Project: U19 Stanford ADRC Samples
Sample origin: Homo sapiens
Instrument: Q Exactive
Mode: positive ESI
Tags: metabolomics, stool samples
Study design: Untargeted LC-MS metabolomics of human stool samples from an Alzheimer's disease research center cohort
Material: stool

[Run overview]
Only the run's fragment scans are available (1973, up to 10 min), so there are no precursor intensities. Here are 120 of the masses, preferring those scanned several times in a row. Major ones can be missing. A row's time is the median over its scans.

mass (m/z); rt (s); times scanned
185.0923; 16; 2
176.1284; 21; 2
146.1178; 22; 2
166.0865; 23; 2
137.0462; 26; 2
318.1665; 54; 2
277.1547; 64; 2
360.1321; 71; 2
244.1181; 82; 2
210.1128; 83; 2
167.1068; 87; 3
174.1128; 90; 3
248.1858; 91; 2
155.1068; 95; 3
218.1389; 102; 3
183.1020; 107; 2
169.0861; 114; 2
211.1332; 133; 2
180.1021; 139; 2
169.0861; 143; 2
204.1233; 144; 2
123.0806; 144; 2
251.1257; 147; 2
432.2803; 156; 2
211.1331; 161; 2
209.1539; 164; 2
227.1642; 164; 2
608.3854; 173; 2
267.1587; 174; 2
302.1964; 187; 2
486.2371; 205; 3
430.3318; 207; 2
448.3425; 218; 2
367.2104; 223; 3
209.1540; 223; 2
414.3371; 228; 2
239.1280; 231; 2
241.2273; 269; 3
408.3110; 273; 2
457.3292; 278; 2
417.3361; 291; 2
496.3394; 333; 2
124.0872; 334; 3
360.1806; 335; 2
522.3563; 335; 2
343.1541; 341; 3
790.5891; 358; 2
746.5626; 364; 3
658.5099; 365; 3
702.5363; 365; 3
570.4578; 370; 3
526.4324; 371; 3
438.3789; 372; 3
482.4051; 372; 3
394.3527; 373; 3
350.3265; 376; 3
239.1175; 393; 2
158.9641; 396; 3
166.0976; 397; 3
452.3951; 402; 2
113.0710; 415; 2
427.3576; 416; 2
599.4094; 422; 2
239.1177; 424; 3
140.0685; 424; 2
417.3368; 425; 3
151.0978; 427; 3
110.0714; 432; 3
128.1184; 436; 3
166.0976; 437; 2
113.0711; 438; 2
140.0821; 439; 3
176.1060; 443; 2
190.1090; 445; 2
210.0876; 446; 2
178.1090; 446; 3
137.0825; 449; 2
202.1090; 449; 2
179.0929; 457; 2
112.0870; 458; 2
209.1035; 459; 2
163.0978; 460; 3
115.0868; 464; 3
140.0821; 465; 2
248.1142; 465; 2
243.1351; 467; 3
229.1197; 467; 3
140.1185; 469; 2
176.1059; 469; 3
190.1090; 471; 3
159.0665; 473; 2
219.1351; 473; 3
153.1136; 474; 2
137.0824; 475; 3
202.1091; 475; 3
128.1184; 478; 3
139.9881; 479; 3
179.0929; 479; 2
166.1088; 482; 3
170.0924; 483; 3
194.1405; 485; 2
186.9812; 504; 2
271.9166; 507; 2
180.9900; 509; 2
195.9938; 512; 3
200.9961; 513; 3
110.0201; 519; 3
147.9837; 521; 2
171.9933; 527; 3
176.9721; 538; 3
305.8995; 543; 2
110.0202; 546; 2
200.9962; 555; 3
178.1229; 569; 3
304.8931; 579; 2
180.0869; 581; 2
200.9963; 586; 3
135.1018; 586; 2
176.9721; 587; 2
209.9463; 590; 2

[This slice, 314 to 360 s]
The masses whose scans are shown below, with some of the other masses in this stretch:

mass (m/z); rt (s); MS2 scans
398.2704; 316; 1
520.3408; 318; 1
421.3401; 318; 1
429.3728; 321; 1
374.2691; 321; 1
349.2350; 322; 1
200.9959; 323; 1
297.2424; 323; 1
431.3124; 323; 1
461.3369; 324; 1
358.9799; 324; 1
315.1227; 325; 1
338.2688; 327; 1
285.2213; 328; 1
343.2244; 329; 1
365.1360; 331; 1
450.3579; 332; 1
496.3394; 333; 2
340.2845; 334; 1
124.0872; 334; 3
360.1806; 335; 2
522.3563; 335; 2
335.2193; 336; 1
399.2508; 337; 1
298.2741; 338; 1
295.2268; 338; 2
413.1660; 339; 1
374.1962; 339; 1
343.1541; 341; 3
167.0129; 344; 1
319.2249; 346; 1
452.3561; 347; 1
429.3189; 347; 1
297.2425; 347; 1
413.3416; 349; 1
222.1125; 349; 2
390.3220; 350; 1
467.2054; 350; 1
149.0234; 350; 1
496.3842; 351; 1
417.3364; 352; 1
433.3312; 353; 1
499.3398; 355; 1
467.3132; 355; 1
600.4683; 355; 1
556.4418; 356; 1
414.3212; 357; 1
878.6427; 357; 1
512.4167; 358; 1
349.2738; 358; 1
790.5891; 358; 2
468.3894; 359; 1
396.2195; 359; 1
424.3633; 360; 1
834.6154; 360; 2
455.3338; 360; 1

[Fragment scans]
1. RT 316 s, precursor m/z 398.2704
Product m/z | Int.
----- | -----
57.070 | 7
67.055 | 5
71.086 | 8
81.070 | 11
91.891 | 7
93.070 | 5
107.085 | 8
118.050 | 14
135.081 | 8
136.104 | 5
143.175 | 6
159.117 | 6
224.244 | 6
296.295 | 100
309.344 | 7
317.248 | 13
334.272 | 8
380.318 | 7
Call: Ion C20H41NNaO3S+, likely [M+Na]+ of C20H41NO3S; structure open. This ion alone may not settle the call.
Peak formulas, by exact mass:
  57.070 = C4H9+
  67.055 = C5H7+
  71.086 = C5H11+
  81.070 = C6H9+
  93.070 = C7H9+
  107.085 = C8H11+
  118.050 = C4H8NO3+
  135.081 = C9H11O+
  159.117 = C12H15+
  296.295 = C19H38NO+
  334.272 = C19H37NNaO2+

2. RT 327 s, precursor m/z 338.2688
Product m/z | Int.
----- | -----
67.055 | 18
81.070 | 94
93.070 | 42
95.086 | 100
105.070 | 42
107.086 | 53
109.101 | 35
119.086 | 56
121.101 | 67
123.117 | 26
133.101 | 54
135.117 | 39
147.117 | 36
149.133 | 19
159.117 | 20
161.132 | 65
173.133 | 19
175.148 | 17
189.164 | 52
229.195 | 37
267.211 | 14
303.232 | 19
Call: Ion formula C20H36NO3+; adduct and structure open.
Peak formulas, by exact mass:
  67.055 = C5H7+
  81.070 = C6H9+
  93.070 = C7H9+
  95.086 = C7H11+
  105.070 = C8H9+
  107.086 = C8H11+
  109.101 = C8H13+
  119.086 = C9H11+
  121.101 = C9H13+
  123.117 = C9H15+
  133.101 = C10H13+
  135.117 = C10H15+
  147.117 = C11H15+
  149.133 = C11H17+
  159.117 = C12H15+
  161.132 = C12H17+
  173.133 = C13H17+
  175.148 = C13H19+
  189.164 = C14H21+
  229.195 = C17H25+
  267.211 = C20H27+
  303.232 = C20H31O2+

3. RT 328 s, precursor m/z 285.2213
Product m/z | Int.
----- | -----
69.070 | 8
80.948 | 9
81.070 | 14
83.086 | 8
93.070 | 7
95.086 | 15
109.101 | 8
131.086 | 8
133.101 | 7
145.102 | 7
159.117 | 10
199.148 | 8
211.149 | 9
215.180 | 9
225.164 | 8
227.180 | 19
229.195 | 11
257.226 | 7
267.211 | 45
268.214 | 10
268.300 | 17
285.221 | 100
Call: Ion formula C20H29O+; adduct and structure open.
Peak formulas, by exact mass:
  69.070 = C5H9+
  81.070 = C6H9+
  83.086 = C6H11+
  93.070 = C7H9+
  95.086 = C7H11+
  109.101 = C8H13+
  131.086 = C10H11+
  133.101 = C10H13+
  145.102 = C11H13+
  159.117 = C12H15+
  199.148 = C15H19+
  211.149 = C16H19+
  215.180 = C16H23+
  225.164 = C17H21+
  227.180 = C17H23+
  229.195 = C17H25+
  257.226 = C19H29+
  267.211 = C20H27+
  285.221 = C20H29O+ precursor

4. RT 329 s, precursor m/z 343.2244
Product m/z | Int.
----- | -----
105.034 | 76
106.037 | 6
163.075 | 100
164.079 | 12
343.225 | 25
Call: Tentatively Grindelic acid, CC1=CCC2C(C)(C)CCCC2(C)C12CCC(C)(CC(=O)O)O2 (C20H32O3, [M+Na]+). Class: Prenol lipids. This scan alone may not settle the call.
Peak formulas, by exact mass:
  105.034 = C7H5O+
  163.075 = C10H11O2+
  343.225 = C20H32NaO3+ precursor
Structure candidates for C20H32O3 [M+Na]+, most likely first:
  Grindelic acid, CC1=CCC2C(C)(C)CCCC2(C)C12CCC(C)(CC(=O)O)O2, p=0.63
  something else, p=0.37

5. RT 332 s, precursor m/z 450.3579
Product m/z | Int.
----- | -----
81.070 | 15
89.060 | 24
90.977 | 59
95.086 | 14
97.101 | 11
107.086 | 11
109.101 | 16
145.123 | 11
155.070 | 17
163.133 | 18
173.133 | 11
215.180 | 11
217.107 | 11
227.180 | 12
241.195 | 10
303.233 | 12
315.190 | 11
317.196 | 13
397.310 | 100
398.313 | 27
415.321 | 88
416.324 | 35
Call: Ion C27H48NO4+, likely [M+NH4]+ of C27H44O4; structure open. Class: Steroids and steroid derivatives.
Peak formulas, by exact mass:
  81.070 = C6H9+
  95.086 = C7H11+
  97.101 = C7H13+
  107.086 = C8H11+
  109.101 = C8H13+
  145.123 = C8H17O2+
  155.070 = C8H11O3+
  163.133 = C8H19O3+
  173.133 = C13H17+
  215.180 = C16H23+
  227.180 = C17H23+
  241.195 = C18H25+
  303.233 = C20H31O2+
  397.310 = C27H41O2+
  415.321 = C27H43O3+

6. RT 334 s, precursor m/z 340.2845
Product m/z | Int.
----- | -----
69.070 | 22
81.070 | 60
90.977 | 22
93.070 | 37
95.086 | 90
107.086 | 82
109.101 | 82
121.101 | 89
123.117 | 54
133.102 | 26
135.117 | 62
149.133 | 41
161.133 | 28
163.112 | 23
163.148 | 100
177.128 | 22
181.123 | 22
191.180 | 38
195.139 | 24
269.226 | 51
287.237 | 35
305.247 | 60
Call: Ion C20H38NO3+, likely [M+NH4]+ of C20H34O3; structure open.
Peak formulas, by exact mass:
  69.070 = C5H9+
  81.070 = C6H9+
  93.070 = C7H9+
  95.086 = C7H11+
  107.086 = C8H11+
  109.101 = C8H13+
  121.101 = C9H13+
  123.117 = C9H15+
  133.102 = C10H13+
  135.117 = C10H15+
  149.133 = C11H17+
  161.133 = C12H17+
  163.112 = C11H15O+
  163.148 = C12H19+
  177.128 = C12H17O+
  181.123 = C11H17O2+
  191.180 = C14H23+
  195.139 = C12H19O2+
  269.226 = C20H29+
  287.237 = C20H31O+
  305.247 = C20H33O2+

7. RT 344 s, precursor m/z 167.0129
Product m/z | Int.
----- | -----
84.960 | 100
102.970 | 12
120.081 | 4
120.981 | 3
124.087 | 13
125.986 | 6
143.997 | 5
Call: Probably not a sample metabolite as such: calcium adduct ion, CaC5H7N2O2+.

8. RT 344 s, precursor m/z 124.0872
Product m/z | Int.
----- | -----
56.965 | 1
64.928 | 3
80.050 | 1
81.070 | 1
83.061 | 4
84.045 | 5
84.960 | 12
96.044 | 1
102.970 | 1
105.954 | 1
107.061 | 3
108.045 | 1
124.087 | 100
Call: Tentative composition C6H10N3+. The call may need more than this one scan.

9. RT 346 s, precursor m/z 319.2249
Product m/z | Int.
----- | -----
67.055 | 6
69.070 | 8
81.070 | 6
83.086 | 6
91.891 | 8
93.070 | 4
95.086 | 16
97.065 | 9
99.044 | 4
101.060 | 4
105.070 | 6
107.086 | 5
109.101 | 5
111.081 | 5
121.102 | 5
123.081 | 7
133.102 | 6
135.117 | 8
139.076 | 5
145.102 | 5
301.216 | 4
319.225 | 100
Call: Tentative composition C18H32NaO3+. This ion alone may not settle the call.
Peak formulas, by exact mass:
  67.055 = C5H7+
  69.070 = C5H9+
  81.070 = C6H9+
  83.086 = C6H11+
  93.070 = C7H9+
  95.086 = C7H11+
  97.065 = C6H9O+
  99.044 = C5H7O2+
  101.060 = C5H9O2+
  105.070 = C8H9+
  107.086 = C8H11+
  109.101 = C8H13+
  111.081 = C7H11O+
  121.102 = C9H13+
  123.081 = C8H11O+
  133.102 = C10H13+
  135.117 = C10H15+
  139.076 = C8H11O2+
  145.102 = C11H13+
  301.216 = C18H30NaO2+
  319.225 = C18H32NaO3+ precursor

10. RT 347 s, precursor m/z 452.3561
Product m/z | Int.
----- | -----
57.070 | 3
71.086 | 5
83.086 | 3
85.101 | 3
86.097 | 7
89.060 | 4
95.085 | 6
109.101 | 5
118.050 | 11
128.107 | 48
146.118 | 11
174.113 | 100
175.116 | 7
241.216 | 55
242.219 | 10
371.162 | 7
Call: Tentative composition C23H50NO7+. This scan alone may not settle the call.
Peak formulas, by exact mass:
  71.086 = C5H11+
  95.085 = C7H11+
  109.101 = C8H13+
  174.113 = C8H16NO3+
  241.216 = C15H29O2+

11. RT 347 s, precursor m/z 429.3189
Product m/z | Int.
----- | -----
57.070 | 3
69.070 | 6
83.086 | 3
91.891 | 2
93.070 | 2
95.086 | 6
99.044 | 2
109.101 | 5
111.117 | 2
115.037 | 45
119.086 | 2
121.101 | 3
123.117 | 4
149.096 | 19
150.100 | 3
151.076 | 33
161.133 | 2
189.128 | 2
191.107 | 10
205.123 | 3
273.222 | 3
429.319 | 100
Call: Ion C22H46NaO6+, likely [M+Na]+ of C22H46O6; structure open. This scan alone may not settle the call.
Peak formulas, by exact mass:
  57.070 = C4H9+
  69.070 = C5H9+
  83.086 = C6H11+
  93.070 = C7H9+
  95.086 = C7H11+
  99.044 = C5H7O2+
  109.101 = C8H13+
  111.117 = C8H15+
  115.037 = C3H8NaO3+
  119.086 = C9H11+
  121.101 = C9H13+
  123.117 = C9H15+
  149.096 = C10H13O+
  151.076 = C9H11O2+
  161.133 = C12H17+
  189.128 = C13H17O+
  273.222 = C19H29O+
  429.319 = C22H46NaO6+ precursor

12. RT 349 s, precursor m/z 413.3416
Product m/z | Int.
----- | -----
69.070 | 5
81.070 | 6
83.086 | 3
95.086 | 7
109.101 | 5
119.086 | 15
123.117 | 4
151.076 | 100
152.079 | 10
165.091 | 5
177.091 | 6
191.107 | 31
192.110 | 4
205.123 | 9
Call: [M+H]+ of C28H44O2; a weak lead is CC(C)=CCCC(C)CCCC(C)=CCCC1(C)CCc2cc(O)c(C)c(C)c2O1 or something close to it. Class: Prenol lipids.
Peak formulas, by exact mass:
  69.070 = C5H9+
  81.070 = C6H9+
  95.086 = C7H11+
  109.101 = C8H13+
  119.086 = C9H11+
  151.076 = C9H11O2+
  165.091 = C10H13O2+
  177.091 = C11H13O2+
  191.107 = C12H15O2+
  205.123 = C13H17O2+
Structure candidates for C28H44O2 [M+H]+, most likely first:
  CC(C)=CCCC(C)CCCC(C)=CCCC1(C)CCc2cc(O)c(C)c(C)c2O1, p=0.31
  CC(=CCCC1(C)CCc2c(C)c(O)cc(C)c2O1)CCC=C(C)CCCC(C)C, p=0.18
  C=CC(C(C)CCC=C(C)CCCC(C)C)C1(C)CCc2c(C)c(O)cc(C)c2O1, p=0.04
  something else, p=0.47

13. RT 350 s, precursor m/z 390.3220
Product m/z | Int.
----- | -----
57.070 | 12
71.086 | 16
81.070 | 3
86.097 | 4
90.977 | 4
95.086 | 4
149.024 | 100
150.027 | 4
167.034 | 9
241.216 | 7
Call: Ion C21H44NO5+, likely [M+NH4]+ of C21H40O5; structure open.

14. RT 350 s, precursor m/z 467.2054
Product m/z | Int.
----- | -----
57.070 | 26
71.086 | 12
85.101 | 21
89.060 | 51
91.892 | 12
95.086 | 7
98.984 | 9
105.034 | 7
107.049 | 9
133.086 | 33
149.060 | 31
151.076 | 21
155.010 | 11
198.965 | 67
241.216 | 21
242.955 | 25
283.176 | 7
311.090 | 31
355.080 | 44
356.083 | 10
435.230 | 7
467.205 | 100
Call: By mass alone: 133.086 C6H13O3+, 107.049 C7H7O+, 95.086 C7H11+, 89.060 C4H9O2+, 85.101 C6H13+, 71.086 C5H11+, 57.070 C4H9+. Often a marker: 133.086 (polyethylene glycol unit), 89.060 (polyethylene glycol unit); isomers are possible. Ranked ion formulas (unconfirmed): C19H35N2O9S+, score 0.18.

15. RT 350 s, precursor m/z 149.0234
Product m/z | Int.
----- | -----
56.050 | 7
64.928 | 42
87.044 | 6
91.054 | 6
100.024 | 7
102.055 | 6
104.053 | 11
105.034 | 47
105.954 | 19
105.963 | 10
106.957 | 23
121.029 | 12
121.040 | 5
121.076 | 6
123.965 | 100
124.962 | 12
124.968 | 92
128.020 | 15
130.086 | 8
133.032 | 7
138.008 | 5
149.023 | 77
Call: Tentative composition C8H5O3+. May be an in-source fragment. Some main peaks are unassigned, so the spectrum may be mixed.

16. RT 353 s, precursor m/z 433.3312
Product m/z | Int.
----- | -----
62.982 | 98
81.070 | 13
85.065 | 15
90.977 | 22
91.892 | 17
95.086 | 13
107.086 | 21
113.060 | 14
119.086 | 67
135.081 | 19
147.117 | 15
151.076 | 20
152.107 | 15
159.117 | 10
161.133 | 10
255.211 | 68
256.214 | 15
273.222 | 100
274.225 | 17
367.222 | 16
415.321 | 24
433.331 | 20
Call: Ion C27H45O4+, likely [M+H]+ of C27H44O4; structure open.
Peak formulas, by exact mass:
  81.070 = C6H9+
  85.065 = C5H9O+
  95.086 = C7H11+
  107.086 = C8H11+
  113.060 = C6H9O2+
  119.086 = C9H11+
  135.081 = C9H11O+
  147.117 = C11H15+
  151.076 = C9H11O2+
  159.117 = C12H15+
  161.133 = C12H17+
  255.211 = C19H27+
  273.222 = C19H29O+
  415.321 = C27H43O3+
  433.331 = C27H45O4+ precursor

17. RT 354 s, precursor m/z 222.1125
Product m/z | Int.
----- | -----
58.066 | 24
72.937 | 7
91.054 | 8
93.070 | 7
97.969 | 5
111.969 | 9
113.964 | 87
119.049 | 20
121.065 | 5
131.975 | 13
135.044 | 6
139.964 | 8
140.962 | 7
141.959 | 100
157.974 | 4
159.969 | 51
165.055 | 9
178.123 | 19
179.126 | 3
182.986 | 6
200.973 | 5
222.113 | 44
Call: Tentative composition C12H16NO3+. Some main peaks are unassigned, so the spectrum may be mixed.

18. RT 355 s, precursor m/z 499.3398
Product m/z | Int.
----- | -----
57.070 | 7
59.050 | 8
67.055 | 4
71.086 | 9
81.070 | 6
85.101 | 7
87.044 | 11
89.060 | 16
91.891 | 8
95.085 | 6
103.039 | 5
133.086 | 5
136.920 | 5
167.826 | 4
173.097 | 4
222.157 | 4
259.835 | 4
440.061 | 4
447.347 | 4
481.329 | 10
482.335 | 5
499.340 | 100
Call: Ion C29H48NaO5+, likely [M+Na]+ of C29H48O5; structure open. Class: Prenol lipids. This scan alone may not settle the call.
Peak formulas, by exact mass:
  57.070 = C4H9+
  59.050 = C3H7O+
  67.055 = C5H7+
  71.086 = C5H11+
  81.070 = C6H9+
  85.101 = C6H13+
  87.044 = C4H7O2+
  95.085 = C7H11+
  103.039 = C4H7O3+
  173.097 = C12H13O+
  481.329 = C29H46NaO4+
  499.340 = C29H48NaO5+ precursor
Structure candidates for C29H48O5 [M+Na]+, most likely first:
  CC1=C(C)C(=O)C(CCC(C)(O)CCCC(C)CCCC(C)CCCC(C)C(=O)O)=C(C)C1=O, p=0.19
  Cc1c(C)c2c(c(C)c1O)CCC(C)(CCCC(C)CCCC(C)(O)CCCC(C)C(=O)O)O2 (in silico), p=0.08
  something else, p=0.73

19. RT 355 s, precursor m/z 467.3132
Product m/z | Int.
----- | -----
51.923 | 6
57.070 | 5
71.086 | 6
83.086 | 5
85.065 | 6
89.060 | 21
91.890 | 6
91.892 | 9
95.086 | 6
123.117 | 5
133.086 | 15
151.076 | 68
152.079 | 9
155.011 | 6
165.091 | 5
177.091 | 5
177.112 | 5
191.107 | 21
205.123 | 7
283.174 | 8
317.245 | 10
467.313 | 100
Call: Ion C28H44NaO4+, likely [M+Na]+ of C28H44O4; structure open. Class: Prenol lipids.
Peak formulas, by exact mass:
  57.070 = C4H9+
  71.086 = C5H11+
  83.086 = C6H11+
  85.065 = C5H9O+
  95.086 = C7H11+
  123.117 = C9H15+
  151.076 = C9H11O2+
  165.091 = C10H13O2+
  177.091 = C11H13O2+
  191.107 = C12H15O2+
  205.123 = C13H17O2+
  317.245 = C19H34NaO2+
  467.313 = C28H44NaO4+ precursor

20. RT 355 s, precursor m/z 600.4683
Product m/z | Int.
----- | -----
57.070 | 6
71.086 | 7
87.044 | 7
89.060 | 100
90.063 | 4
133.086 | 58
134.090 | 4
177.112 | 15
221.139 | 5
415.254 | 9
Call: [M+NH4]+ of C30H62O10; probably Polidocanol, CCCCCCCCCCCCOCCOCCOCCOCCOCCOCCOCCOCCOCCO or a near isomer. Class: Organooxygen compounds.
Peak formulas, by exact mass:
  57.070 = C4H9+
  71.086 = C5H11+
  87.044 = C4H7O2+
  89.060 = C4H9O2+
  133.086 = C6H13O3+
  177.112 = C8H17O4+
  221.139 = C10H21O5+
  415.254 = C18H39O10+

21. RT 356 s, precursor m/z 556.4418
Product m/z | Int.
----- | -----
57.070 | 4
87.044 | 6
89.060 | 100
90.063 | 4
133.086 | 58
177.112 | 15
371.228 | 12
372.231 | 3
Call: [M+NH4]+ of C28H58O9; probably Octaethylene glycol monododecyl ether, CCCCCCCCCCCCOCCOCCOCCOCCOCCOCCOCCOCCO or a near isomer. Class: Organooxygen compounds.
Peak formulas, by exact mass:
  57.070 = C4H9+
  87.044 = C4H7O2+
  89.060 = C4H9O2+
  133.086 = C6H13O3+
  177.112 = C8H17O4+
  371.228 = C16H35O9+

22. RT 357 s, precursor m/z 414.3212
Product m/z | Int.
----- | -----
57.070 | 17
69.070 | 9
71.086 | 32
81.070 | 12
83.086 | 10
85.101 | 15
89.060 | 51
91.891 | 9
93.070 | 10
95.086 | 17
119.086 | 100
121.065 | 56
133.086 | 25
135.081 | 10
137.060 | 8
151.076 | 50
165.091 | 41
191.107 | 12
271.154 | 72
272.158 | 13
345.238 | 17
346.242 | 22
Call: Ion C23H44NO5+, likely [M+NH4]+ of C23H40O5; structure open.
Peak formulas, by exact mass:
  57.070 = C4H9+
  69.070 = C5H9+
  71.086 = C5H11+
  81.070 = C6H9+
  83.086 = C6H11+
  85.101 = C6H13+
  93.070 = C7H9+
  95.086 = C7H11+
  119.086 = C9H11+
  121.065 = C8H9O+
  135.081 = C9H11O+
  137.060 = C8H9O2+
  151.076 = C9H11O2+
  165.091 = C10H13O2+
  191.107 = C12H15O2+
  271.154 = C14H23O5+
Structure candidates for C23H40O5 [M+NH4]+, most likely first:
  nonoxynol 4, CCCCCCCCCc1ccc(OCCOCCOCCOCCO)cc1, p=0.06
  CCCCCCC(C)(C)c1ccc(OCCOCCOCCOCCO)cc1, p=0.04
  something else, p=0.90

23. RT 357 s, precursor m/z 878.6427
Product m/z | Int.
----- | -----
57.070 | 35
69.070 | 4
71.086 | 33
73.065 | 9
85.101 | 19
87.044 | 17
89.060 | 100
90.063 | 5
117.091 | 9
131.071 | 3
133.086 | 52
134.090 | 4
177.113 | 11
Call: [M+NH4]+ of C43H88O16; a weak lead is CCCCCCCCCCCCCOCCOCCOCCOCCOCCOCCOCCOCCOCCOCCOCCOCCOCCOCCOCCO or something close to it. Class: Organooxygen compounds.
Peak formulas, by exact mass:
  57.070 = C4H9+
  69.070 = C5H9+
  71.086 = C5H11+
  73.065 = C4H9O+
  85.101 = C6H13+
  87.044 = C4H7O2+
  89.060 = C4H9O2+
  117.091 = C6H13O2+
  133.086 = C6H13O3+
  177.113 = C8H17O4+
Structure candidates for C43H88O16 [M+NH4]+, most likely first:
  CCCCCCCCCCCCCOCCOCCOCCOCCOCCOCCOCCOCCOCCOCCOCCOCCOCCOCCOCCO, p=0.28
  CC(C)CCCCCCCCCCOCCOCCOCCOCCOCCOCCOCCOCCOCCOCCOCCOCCOCCOCCOCCO, p=0.07
  something else, p=0.65

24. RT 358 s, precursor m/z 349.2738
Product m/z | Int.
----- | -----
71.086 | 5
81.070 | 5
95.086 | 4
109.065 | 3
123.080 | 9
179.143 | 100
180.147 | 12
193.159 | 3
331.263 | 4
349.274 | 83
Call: [M+H]+ of C22H36O3; a weak lead is 12,15-Epoxy-13,14-dimethyleicosa-10,12,14-trienoic acid, CCCCCc1oc(C=CCCCCCCCCC(=O)O)c(C)c1C or something close to it.
Peak formulas, by exact mass:
  71.086 = C5H11+
  81.070 = C6H9+
  123.080 = C8H11O+
  179.143 = C12H19O+
  331.263 = C22H35O2+
  349.274 = C22H37O3+ precursor
Structure candidates for C22H36O3 [M+H]+, most likely first:
  12,15-Epoxy-13,14-dimethyleicosa-10,12,14-trienoic acid, CCCCCc1oc(C=CCCCCCCCCC(=O)O)c(C)c1C, p=0.42
  10-(4-octylfuran-3-yl)dec-8-enoic acid, CCCCCCCCc1cocc1CC=CCCCCCCC(=O)O, p=0.04
  something else, p=0.54

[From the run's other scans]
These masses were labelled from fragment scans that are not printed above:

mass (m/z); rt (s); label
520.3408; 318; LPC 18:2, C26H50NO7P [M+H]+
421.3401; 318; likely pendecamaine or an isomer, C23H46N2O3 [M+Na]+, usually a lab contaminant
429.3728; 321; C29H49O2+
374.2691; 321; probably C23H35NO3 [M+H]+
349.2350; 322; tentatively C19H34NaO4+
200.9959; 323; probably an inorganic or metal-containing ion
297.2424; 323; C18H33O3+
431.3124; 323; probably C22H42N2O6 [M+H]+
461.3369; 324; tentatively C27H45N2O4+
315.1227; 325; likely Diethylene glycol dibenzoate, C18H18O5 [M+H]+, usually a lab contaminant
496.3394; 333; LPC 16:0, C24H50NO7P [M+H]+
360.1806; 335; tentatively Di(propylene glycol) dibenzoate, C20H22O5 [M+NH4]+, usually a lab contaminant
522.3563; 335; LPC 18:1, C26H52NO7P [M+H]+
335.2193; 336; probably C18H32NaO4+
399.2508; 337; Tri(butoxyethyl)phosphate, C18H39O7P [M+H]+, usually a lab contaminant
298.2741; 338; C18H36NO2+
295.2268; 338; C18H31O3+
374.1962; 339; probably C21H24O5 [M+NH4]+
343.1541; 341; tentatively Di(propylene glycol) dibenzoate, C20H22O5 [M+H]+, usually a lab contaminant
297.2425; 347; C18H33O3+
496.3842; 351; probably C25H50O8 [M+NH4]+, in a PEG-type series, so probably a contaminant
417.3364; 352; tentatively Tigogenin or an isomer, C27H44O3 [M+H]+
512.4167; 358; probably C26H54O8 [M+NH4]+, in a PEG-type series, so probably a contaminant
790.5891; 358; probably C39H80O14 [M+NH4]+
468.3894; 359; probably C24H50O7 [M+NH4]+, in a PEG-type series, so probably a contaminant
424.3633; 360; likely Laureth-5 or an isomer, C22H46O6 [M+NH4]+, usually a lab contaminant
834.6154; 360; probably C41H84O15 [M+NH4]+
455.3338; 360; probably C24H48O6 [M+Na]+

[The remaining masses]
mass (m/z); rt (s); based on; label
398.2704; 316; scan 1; probably C20H41NO3S [M+Na]+
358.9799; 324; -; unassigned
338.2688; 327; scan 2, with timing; probably [M+NH4]+ of the molecule that gives 343.2244 (tentatively Grindelic acid)
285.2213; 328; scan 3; C20H29O+
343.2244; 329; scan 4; tentatively Grindelic acid, C20H32O3 [M+Na]+
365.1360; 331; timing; probably [M+Na]+ of the molecule that gives 360.1806 (tentatively Di(propylene glycol) dibenzoate), usually a lab contaminant
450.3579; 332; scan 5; probably C27H44O4 [M+NH4]+
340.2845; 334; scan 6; probably C20H34O3 [M+NH4]+
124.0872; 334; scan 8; tentatively C6H10N3+
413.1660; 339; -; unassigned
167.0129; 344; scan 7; probably a calcium adduct ion
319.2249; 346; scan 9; tentatively C18H32NaO3+
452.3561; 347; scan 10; tentatively C23H50NO7+
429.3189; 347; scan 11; probably C22H46O6 [M+Na]+
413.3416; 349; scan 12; tentatively CC(C)=CCCC(C)CCCC(C)=CCCC1(C)CCc2cc(O)c(C)c(C)c2O1 or an isomer, C28H44O2 [M+H]+
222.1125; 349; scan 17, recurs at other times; tentatively C12H16NO3+ (the spectrum may be mixed) (perhaps background, or a peak's tail)
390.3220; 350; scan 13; probably C21H40O5 [M+NH4]+
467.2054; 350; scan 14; unassigned
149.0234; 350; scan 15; tentatively C8H5O3+ (the spectrum may be mixed)
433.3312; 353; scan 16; probably C27H44O4 [M+H]+
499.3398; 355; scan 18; probably C29H48O5 [M+Na]+
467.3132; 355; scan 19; probably C28H44O4 [M+Na]+
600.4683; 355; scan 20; likely Polidocanol or an isomer, C30H62O10 [M+NH4]+, usually a lab contaminant
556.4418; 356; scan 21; likely Octaethylene glycol monododecyl ether or an isomer, C28H58O9 [M+NH4]+, usually a lab contaminant
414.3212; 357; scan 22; probably C23H40O5 [M+NH4]+
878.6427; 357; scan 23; tentatively CCCCCCCCCCCCCOCCOCCOCCOCCOCCOCCOCCOCCOCCOCCOCCOCCOCCOCCOCCO or an isomer, C43H88O16 [M+NH4]+, usually a lab contaminant
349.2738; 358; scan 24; tentatively 12,15-Epoxy-13,14-dimethyleicosa-10,12,14-trienoic acid or an isomer, C22H36O3 [M+H]+
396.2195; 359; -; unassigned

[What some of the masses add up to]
- At 329 s, 2 masses probably come from one molecule, tentatively Grindelic acid (C20H32O3): 343.2244 [M+Na]+ and 338.2688 [M+NH4]+.
- At 335 s, 2 masses probably come from one molecule, tentatively Di(propylene glycol) dibenzoate (C20H22O5), usually a lab contaminant: 360.1806 [M+NH4]+ and 365.1360 [M+Na]+.